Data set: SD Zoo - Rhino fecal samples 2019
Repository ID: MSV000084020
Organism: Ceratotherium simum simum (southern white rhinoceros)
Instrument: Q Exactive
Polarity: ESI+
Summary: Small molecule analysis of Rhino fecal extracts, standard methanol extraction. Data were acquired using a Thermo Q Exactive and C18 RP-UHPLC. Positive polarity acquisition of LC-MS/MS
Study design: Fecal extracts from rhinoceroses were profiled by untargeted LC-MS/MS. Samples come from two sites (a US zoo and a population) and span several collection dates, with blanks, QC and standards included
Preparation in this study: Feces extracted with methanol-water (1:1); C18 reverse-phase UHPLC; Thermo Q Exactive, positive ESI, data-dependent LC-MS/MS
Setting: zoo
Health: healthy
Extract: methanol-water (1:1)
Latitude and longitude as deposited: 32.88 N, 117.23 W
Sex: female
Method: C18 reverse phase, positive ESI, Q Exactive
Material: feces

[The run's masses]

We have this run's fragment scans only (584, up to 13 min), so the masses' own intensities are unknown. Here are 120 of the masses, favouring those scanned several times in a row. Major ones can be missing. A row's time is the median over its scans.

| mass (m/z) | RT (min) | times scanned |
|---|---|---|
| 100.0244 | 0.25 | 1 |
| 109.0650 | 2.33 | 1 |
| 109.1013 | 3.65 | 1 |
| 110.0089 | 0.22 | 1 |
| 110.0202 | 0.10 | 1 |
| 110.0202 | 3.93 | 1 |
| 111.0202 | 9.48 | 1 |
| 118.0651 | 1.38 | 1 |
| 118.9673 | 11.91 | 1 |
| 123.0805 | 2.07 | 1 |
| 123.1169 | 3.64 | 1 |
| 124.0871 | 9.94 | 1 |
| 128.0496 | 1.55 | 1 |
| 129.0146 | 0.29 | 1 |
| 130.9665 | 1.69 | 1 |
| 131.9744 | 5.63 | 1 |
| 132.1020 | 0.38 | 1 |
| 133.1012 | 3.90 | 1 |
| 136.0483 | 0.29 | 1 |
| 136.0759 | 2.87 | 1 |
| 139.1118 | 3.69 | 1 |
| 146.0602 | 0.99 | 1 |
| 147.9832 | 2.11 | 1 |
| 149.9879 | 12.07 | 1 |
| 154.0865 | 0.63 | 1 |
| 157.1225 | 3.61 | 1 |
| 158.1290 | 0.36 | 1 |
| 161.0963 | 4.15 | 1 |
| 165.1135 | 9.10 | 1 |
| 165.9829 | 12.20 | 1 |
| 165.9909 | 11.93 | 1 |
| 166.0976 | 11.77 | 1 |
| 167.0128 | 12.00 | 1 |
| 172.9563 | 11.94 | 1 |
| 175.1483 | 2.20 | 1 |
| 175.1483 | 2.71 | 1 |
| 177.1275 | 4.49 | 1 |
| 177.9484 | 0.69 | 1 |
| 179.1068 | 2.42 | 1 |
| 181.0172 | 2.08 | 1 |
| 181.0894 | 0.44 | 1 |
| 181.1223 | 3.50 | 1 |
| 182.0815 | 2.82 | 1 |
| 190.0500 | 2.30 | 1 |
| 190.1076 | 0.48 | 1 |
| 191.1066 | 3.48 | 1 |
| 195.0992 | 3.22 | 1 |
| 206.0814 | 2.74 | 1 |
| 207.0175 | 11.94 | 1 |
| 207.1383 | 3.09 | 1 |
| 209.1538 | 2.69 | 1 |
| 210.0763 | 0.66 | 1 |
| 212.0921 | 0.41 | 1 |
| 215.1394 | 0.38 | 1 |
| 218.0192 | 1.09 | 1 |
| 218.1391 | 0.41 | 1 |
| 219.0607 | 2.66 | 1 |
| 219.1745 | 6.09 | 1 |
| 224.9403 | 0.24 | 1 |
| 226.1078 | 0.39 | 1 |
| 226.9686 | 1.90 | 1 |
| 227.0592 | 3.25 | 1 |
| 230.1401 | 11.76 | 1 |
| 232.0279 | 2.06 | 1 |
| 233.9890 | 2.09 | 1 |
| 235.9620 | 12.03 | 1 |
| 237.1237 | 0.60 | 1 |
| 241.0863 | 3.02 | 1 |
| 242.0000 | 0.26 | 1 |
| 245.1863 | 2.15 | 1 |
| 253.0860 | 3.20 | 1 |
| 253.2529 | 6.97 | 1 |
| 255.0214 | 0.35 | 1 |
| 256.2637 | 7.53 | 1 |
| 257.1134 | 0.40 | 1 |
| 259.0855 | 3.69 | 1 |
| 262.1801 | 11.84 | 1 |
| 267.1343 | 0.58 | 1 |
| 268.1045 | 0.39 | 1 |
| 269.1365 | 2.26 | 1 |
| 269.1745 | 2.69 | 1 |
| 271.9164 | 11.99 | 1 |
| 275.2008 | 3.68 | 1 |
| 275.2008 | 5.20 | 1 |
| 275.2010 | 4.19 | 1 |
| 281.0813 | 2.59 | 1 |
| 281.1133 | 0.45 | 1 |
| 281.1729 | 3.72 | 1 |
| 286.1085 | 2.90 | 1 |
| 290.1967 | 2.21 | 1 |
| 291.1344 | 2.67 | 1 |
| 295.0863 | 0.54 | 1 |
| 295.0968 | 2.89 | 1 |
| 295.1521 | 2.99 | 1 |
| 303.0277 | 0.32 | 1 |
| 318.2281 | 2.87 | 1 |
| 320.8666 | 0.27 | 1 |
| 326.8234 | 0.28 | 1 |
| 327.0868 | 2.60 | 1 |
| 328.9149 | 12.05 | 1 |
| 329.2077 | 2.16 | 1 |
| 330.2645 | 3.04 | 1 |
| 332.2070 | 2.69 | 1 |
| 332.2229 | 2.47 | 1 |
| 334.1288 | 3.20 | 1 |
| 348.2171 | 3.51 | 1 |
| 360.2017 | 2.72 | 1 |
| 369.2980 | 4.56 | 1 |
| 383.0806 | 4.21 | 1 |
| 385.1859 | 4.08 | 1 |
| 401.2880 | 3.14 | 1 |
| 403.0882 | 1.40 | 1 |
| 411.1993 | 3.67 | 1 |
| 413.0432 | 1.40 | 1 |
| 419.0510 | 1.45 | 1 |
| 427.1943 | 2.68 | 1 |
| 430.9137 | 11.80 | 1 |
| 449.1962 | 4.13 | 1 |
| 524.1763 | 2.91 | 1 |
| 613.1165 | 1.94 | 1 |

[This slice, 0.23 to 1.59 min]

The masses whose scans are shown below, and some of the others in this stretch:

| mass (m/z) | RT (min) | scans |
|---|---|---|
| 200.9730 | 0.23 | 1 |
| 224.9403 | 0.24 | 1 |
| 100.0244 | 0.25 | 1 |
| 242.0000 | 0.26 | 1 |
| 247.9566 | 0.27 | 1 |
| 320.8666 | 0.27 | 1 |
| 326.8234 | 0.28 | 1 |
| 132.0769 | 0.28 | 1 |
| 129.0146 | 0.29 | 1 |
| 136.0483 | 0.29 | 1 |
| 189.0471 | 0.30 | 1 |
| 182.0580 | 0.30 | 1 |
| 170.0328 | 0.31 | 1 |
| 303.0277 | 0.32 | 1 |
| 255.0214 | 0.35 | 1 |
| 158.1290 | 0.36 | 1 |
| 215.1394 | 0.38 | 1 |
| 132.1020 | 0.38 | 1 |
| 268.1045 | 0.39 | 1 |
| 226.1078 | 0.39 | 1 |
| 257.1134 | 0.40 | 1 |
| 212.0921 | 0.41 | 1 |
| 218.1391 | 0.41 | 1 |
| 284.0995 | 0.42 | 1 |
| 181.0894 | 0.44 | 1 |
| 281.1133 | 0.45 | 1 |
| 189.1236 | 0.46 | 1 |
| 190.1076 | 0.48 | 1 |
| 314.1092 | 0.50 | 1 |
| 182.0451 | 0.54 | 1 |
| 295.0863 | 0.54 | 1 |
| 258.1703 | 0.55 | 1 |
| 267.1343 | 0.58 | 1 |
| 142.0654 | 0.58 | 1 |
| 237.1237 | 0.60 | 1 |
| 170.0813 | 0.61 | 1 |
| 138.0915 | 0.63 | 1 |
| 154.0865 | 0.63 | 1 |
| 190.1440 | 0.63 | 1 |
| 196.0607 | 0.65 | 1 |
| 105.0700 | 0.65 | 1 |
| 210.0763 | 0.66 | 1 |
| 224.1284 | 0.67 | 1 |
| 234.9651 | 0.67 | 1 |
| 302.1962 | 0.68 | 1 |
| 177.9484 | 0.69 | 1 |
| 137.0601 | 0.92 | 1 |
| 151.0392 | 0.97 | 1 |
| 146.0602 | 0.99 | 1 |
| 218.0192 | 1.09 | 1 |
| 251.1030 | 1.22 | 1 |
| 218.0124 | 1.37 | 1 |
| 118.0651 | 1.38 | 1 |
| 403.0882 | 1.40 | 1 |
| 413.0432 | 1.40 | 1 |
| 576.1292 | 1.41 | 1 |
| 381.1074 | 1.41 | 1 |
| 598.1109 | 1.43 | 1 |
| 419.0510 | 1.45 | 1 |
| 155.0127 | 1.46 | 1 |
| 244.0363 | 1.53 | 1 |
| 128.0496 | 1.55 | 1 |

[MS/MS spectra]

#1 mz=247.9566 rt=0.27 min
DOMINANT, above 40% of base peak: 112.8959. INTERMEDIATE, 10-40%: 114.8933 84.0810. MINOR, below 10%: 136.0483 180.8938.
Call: Reads as inorganic or metal-containing ion.

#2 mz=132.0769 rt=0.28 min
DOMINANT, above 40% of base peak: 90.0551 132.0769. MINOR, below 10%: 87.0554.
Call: [M+H]+ of C4H9N3O2, probably Creatine, CN(CC(=O)O)C(=N)N. Class: Carboxylic acids and derivatives.
Ranked candidates for C4H9N3O2 [M+H]+:
  86% Creatine, CN(CC(=O)O)C(=N)N
  14% not listed
Peak assignments:
  m/z 87.0554 C3H7N2O+ (CH3NO lost)
  m/z 90.0551 C3H8NO2+ (CH2N2 lost)
  m/z 132.0769 precursor

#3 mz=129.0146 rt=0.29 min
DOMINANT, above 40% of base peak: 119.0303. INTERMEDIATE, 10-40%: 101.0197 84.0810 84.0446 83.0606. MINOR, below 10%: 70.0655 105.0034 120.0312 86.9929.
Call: Probably not a sample metabolite as such: magnesium adduct ion, MgC2H5N2O3+.

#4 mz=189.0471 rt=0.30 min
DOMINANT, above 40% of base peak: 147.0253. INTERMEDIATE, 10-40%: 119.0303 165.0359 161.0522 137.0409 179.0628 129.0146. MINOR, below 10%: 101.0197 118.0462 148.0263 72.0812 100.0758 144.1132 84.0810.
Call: Precursor loses CO to 161.0522. Formula: undetermined. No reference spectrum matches.

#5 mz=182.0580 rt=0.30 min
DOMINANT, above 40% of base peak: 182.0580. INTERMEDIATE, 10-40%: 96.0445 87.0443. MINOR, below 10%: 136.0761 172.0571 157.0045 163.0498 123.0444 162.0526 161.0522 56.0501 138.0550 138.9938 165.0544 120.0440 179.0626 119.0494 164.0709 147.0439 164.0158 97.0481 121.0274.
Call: Precursor loses HF to 162.0526. By mass alone: 123.0444 C7H7O2+, 96.0445 C5H6NO+, 87.0443 C4H7O2+. Formula: undetermined. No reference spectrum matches.

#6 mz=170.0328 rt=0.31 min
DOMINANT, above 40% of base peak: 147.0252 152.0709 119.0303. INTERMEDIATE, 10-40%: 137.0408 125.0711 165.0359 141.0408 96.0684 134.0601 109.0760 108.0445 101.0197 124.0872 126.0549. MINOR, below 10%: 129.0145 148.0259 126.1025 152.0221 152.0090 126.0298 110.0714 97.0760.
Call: Elutes with scan 2, and the two masses fit one molecule, C4H9N3O2, as [M+H]+ there and [M+K]+ here. So this ion is probably C4H9KN3O2+.

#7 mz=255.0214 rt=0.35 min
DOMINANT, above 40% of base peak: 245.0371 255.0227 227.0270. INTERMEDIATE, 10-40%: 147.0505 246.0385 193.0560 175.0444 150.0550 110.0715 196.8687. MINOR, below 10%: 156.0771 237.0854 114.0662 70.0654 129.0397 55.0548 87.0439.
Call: Precursor loses CO to 227.0270. Formula: undetermined. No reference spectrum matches.

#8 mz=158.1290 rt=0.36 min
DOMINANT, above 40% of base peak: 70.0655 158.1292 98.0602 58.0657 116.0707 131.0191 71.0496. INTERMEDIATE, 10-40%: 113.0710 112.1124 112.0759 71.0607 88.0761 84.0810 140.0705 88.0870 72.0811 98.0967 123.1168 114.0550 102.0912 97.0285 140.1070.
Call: Ion C7H16N3O+, likely [M+H]+ of C7H15N3O; structure open.
Peak assignments:
  m/z 58.0657 C3H8N+ (C4H8N2O lost)
  m/z 70.0655 C4H8N+ (C3H8N2O lost)
  m/z 71.0496 C4H7O+ (C3H9N3 lost)
  m/z 71.0607 C3H7N2+ (C4H9NO lost)
  m/z 72.0811 C4H10N+ (C3H6N2O lost)
  m/z 84.0810 C5H10N+ (C2H6N2O lost)
  m/z 88.0761 C4H10NO+ (C3H6N2 lost)
  m/z 88.0870 C3H10N3+ (C4H6O lost)
  m/z 98.0602 C5H8NO+ (C2H8N2 lost)
  m/z 98.0967 C6H12N+ (CH4N2O lost)
  m/z 102.0912 C5H12NO+ (C2H4N2 lost)
  m/z 112.0759 C6H10NO+ (CH6N2 lost)
  m/z 113.0710 C5H9N2O+ (C2H7N lost)
  m/z 158.1292 precursor

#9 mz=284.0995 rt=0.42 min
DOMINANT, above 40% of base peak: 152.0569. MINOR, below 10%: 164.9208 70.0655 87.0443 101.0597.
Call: Tentatively Guanosine, Nc1nc2c(ncn2C2OC(CO)C(O)C2O)c(=O)[nH]1 (C10H13N5O5, [M+H]+). Class: Purine nucleosides.
Ranked candidates for C10H13N5O5 [M+H]+:
  64% Guanosine, Nc1nc2c(ncn2C2OC(CO)C(O)C2O)c(=O)[nH]1
  36% not listed
Peak assignments:
  m/z 70.0655 C4H8N+
  m/z 87.0443 C4H7O2+ (C6H7N5O3 lost)
  m/z 101.0597 C5H9O2+ (C5H5N5O3 lost)
  m/z 152.0569 C5H6N5O+ (C5H8O4 lost)

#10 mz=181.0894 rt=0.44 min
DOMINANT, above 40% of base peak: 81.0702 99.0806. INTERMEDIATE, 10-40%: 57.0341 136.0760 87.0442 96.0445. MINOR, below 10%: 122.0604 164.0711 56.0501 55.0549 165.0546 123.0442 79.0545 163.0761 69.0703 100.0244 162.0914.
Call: Formula: undetermined. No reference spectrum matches.

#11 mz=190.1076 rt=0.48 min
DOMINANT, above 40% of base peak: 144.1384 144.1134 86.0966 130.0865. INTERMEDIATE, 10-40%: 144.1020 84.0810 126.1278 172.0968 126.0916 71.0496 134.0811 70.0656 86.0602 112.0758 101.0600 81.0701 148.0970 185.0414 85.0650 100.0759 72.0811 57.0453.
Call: The ion is C8H16NO4+.
Peak assignments:
  m/z 70.0656 C4H8N+ (C4H8O4 lost)
  m/z 71.0496 C4H7O+ (C4H9NO3 lost)
  m/z 72.0811 C4H10N+ (C4H6O4 lost)
  m/z 81.0701 C6H9+ (C2H7NO4 lost)
  m/z 84.0810 C5H10N+ (C3H6O4 lost)
  m/z 85.0650 C5H9O+ (C3H7NO3 lost)
  m/z 86.0602 C4H8NO+ (C4H8O3 lost)
  m/z 86.0966 C5H12N+ (C3H4O4 lost)
  m/z 100.0759 C5H10NO+ (C3H6O3 lost)
  m/z 101.0600 C5H9O2+ (C3H7NO2 lost)
  m/z 112.0758 C6H10NO+ (C2H6O3 lost)
  m/z 126.0916 C7H12NO+ (CH2O2 + H2O lost)
  m/z 130.0865 C6H12NO2+ (C2H4O2 lost)
  m/z 134.0811 C5H12NO3+ (C3H4O lost)
  m/z 144.1020 C7H14NO2+ (CH2O2 lost)
  m/z 148.0970 C6H14NO3+ (C2H2O lost)
  m/z 172.0968 C8H14NO3+ (H2O lost)

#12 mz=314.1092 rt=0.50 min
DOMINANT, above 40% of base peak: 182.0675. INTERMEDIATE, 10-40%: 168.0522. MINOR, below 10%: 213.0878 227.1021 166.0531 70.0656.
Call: Precursor loses C5H8O4 to 182.0675, C6H10O4 to 168.0522. Formula: undetermined. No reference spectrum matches.

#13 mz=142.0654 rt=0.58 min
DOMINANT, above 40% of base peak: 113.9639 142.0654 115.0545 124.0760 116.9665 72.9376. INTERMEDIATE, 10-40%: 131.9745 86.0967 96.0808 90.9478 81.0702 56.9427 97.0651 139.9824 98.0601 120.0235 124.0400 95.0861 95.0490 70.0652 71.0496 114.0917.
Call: The ion is C10H8N+. Another ion of the same compound would help confirm this. Much of the strong signal is not assigned to this ion.

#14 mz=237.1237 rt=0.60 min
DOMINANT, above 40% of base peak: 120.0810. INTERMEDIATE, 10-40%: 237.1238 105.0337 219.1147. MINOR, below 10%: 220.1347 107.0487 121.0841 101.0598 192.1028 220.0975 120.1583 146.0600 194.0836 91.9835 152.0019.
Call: Ion C12H17N2O3+, likely [M+H]+ of C12H16N2O3; structure open. This scan alone may not settle the call.
Peak assignments:
  m/z 101.0598 C5H9O2+ (C7H8N2O lost)
  m/z 105.0337 C7H5O+ (C5H12N2O2 lost)
  m/z 107.0487 C7H7O+ (C5H10N2O2 lost)
  m/z 120.0810 C8H10N+ (C4H7NO3 lost)
  m/z 146.0600 C9H8NO+ (C3H9NO2 lost)
  m/z 192.1028 C11H14NO2+ (CH3NO lost)
  m/z 220.0975 C12H14NO3+ (NH3 lost)
  m/z 237.1238 precursor

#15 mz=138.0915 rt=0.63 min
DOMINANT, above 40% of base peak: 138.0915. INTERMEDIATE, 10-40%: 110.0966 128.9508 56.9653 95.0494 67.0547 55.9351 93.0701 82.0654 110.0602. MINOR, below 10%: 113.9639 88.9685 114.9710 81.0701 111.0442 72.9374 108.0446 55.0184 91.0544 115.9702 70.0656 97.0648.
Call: Ion formula probably C8H12NO+.
Peak assignments:
  m/z 55.0184 C3H3O+ (C5H9N lost)
  m/z 67.0547 C5H7+ (C3H5NO lost)
  m/z 70.0656 C4H8N+ (C4H4O lost)
  m/z 81.0701 C6H9+ (C2H3NO lost)
  m/z 82.0654 C5H8N+ (C3H4O lost)
  m/z 91.0544 C7H7+ (CH5NO lost)
  m/z 93.0701 C7H9+ (CH3NO lost)
  m/z 95.0494 C6H7O+ (C2H5N lost)
  m/z 97.0648 C6H9O+ (C2H3N lost)
  m/z 108.0446 C6H6NO+ (C2H6 lost)
  m/z 110.0602 C6H8NO+ (C2H4 lost)
  m/z 110.0966 C7H12N+ (CO lost)
  m/z 138.0915 precursor

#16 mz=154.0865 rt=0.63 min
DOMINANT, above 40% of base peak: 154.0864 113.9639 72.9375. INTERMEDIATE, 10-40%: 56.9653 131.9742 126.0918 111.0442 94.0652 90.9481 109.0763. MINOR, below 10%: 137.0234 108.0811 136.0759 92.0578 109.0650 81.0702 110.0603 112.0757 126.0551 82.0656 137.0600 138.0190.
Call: Ion formula probably C8H12NO2+. This scan alone may not settle the call.

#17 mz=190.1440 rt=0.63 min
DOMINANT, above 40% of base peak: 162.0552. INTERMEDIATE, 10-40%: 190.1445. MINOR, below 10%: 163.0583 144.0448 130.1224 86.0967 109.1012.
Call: Ion formula probably C9H20NO3+. This scan alone may not settle the call. Much of the strong signal is not assigned to this ion.

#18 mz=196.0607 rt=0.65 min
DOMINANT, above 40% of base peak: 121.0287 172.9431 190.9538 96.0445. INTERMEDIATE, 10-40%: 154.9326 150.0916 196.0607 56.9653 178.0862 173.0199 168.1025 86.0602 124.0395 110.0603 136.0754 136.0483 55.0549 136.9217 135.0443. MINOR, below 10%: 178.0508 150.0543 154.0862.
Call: Ion C9H10NO4+, likely [M+H]+ of C9H9NO4; structure open.

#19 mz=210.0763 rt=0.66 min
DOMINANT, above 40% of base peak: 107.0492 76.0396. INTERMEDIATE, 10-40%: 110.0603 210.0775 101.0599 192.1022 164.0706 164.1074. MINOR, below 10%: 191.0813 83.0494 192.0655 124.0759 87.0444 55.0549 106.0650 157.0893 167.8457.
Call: Tentatively 4-Hydroxyphenylacetylglycine, O=C(O)CNC(=O)Cc1ccc(O)cc1 (C10H11NO4, [M+H]+). Class: Carboxylic acids and derivatives.
Ranked candidates for C10H11NO4 [M+H]+:
  57% 4-Hydroxyphenylacetylglycine, O=C(O)CNC(=O)Cc1ccc(O)cc1
  43% not listed
Peak assignments:
  m/z 55.0549 C4H7+ (C6H5NO4 lost)
  m/z 76.0396 C2H6NO2+ (C8H6O2 lost)
  m/z 83.0494 C5H7O+ (C5H5NO3 lost)
  m/z 87.0444 C4H7O2+ (C6H5NO2 lost)
  m/z 101.0599 C5H9O2+ (C5H3NO2 lost)
  m/z 106.0650 C7H8N+ (C3H4O4 lost)
  m/z 107.0492 C7H7O+ (C3H5NO3 lost)
  m/z 110.0603 C6H8NO+ (C4H4O3 lost)
  m/z 124.0759 C7H10NO+ (C3H2O3 lost)
  m/z 164.0706 C9H10NO2+ (CH2O2 lost)
  m/z 192.0655 C10H10NO3+ (H2O lost)
  m/z 210.0775 precursor

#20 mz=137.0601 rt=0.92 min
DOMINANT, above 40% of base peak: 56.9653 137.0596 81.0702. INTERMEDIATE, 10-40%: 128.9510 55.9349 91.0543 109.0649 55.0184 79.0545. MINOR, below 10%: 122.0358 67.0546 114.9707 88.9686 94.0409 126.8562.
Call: The ion is C8H9O2+.

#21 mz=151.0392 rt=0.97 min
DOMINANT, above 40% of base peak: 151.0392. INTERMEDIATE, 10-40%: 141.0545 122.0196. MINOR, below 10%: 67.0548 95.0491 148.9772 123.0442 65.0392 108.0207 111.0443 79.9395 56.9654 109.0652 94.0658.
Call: Ion C8H7O3+, likely [M+H]+ of C8H6O3; structure open.

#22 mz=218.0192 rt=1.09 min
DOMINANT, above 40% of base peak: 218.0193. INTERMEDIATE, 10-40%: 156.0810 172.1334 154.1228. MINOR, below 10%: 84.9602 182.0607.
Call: Formula: undetermined. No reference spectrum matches.

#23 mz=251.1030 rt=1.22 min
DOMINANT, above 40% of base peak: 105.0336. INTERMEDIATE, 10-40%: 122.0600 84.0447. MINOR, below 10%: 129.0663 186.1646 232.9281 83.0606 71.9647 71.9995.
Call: [M+H]+ of C12H14N2O4, probably 5-amino-2-benzamido-5-oxopentanoic acid, NC(=O)CCC(NC(=O)c1ccccc1)C(=O)O. Class: Carboxylic acids and derivatives.
Ranked candidates for C12H14N2O4 [M+H]+:
  71% 5-amino-2-benzamido-5-oxopentanoic acid, NC(=O)CCC(NC(=O)c1ccccc1)C(=O)O
  29% not listed
Peak assignments:
  m/z 83.0606 C4H7N2+ (C8H8O4 lost)
  m/z 84.0447 C4H6NO+ (C8H9NO3 lost)
  m/z 105.0336 C7H5O+ benzoyl
  m/z 122.0600 C7H8NO+ from *NC(=O)c1ccccc1
  m/z 129.0663 C5H9N2O2+ (C7H6O2 lost)

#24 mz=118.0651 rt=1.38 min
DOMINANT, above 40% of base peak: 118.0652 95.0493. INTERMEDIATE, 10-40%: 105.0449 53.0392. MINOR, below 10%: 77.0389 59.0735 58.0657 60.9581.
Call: Ion formula probably C8H8N+.

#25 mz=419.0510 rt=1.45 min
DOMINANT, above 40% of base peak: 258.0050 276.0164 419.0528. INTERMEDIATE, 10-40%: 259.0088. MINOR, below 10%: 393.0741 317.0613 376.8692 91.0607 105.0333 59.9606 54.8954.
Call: By mass alone: 105.0333 C7H5O+. Tentative formulas, best first: C13H15N4O10S+ 0.20. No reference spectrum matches.

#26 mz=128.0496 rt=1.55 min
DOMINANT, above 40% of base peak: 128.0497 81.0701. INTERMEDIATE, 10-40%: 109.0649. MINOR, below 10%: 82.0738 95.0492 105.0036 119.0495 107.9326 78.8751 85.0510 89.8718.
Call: Ion formula probably C9H6N+. May be an in-source fragment.

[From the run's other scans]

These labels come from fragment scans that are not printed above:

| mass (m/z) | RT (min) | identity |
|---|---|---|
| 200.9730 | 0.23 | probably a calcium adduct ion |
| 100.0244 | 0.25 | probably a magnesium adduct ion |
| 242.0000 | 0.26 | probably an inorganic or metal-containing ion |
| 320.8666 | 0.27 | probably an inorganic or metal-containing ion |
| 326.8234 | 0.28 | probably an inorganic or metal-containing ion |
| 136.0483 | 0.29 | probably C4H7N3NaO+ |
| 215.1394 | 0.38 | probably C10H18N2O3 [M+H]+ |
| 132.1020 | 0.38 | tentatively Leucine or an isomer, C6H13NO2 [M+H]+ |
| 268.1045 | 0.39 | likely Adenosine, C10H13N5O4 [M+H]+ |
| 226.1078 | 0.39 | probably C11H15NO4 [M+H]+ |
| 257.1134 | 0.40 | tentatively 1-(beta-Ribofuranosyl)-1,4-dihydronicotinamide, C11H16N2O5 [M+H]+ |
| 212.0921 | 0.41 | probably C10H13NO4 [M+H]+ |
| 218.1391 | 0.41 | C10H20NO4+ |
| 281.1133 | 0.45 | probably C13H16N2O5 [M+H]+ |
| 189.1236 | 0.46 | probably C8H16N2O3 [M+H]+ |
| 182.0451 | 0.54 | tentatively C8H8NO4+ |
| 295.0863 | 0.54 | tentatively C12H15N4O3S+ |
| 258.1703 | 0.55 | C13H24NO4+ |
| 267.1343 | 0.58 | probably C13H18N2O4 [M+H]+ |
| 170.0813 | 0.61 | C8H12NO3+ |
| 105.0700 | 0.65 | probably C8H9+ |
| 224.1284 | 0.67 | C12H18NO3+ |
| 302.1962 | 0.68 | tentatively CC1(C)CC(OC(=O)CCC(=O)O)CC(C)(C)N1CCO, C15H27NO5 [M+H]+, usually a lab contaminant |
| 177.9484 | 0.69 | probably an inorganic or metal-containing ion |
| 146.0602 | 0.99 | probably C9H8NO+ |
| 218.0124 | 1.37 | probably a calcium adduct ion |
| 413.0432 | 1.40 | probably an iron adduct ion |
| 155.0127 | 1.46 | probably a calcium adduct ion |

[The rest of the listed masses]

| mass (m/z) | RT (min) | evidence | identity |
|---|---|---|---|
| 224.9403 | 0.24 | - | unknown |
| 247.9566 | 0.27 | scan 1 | probably an inorganic or metal-containing ion |
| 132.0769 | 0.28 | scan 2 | likely Creatine, C4H9N3O2 [M+H]+ |
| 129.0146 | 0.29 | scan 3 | probably a magnesium adduct ion |
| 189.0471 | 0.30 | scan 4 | unknown |
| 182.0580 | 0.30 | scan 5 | unknown |
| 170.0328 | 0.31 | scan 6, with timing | probably [M+K]+ of the molecule that gives 132.0769 (likely Creatine) |
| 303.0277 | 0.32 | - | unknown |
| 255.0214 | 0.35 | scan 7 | unknown |
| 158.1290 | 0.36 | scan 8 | probably C7H15N3O [M+H]+ |
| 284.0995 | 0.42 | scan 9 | tentatively Guanosine, C10H13N5O5 [M+H]+ |
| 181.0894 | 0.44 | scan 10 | unknown |
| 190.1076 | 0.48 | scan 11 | C8H16NO4+ |
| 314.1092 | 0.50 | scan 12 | unknown |
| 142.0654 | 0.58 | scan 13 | probably C10H8N+ (the spectrum may be mixed) |
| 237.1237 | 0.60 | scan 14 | probably C12H16N2O3 [M+H]+ |
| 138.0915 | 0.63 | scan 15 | tentatively C8H12NO+ |
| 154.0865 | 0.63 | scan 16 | tentatively C8H12NO2+ |
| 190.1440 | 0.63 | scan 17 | tentatively C9H20NO3+ (the spectrum may be mixed) |
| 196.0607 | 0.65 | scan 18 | probably C9H9NO4 [M+H]+ |
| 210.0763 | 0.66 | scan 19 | tentatively 4-Hydroxyphenylacetylglycine, C10H11NO4 [M+H]+ |
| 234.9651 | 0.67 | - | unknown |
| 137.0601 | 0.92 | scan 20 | probably C8H9O2+ |
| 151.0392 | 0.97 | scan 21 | probably C8H6O3 [M+H]+ |
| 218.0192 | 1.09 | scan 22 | unknown |
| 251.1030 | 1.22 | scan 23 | likely 5-amino-2-benzamido-5-oxopentanoic acid, C12H14N2O4 [M+H]+ |
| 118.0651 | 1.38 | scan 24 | tentatively C8H8N+ |
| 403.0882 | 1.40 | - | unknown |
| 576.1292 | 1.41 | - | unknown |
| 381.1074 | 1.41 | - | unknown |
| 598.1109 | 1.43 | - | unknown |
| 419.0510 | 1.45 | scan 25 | unknown |
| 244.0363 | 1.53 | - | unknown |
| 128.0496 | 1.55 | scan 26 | tentatively C9H6N+ |

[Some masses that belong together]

- At 0.28 min, 2 masses probably come from one molecule, likely Creatine (C4H9N3O2): 132.0769 [M+H]+ and 170.0328 [M+K]+.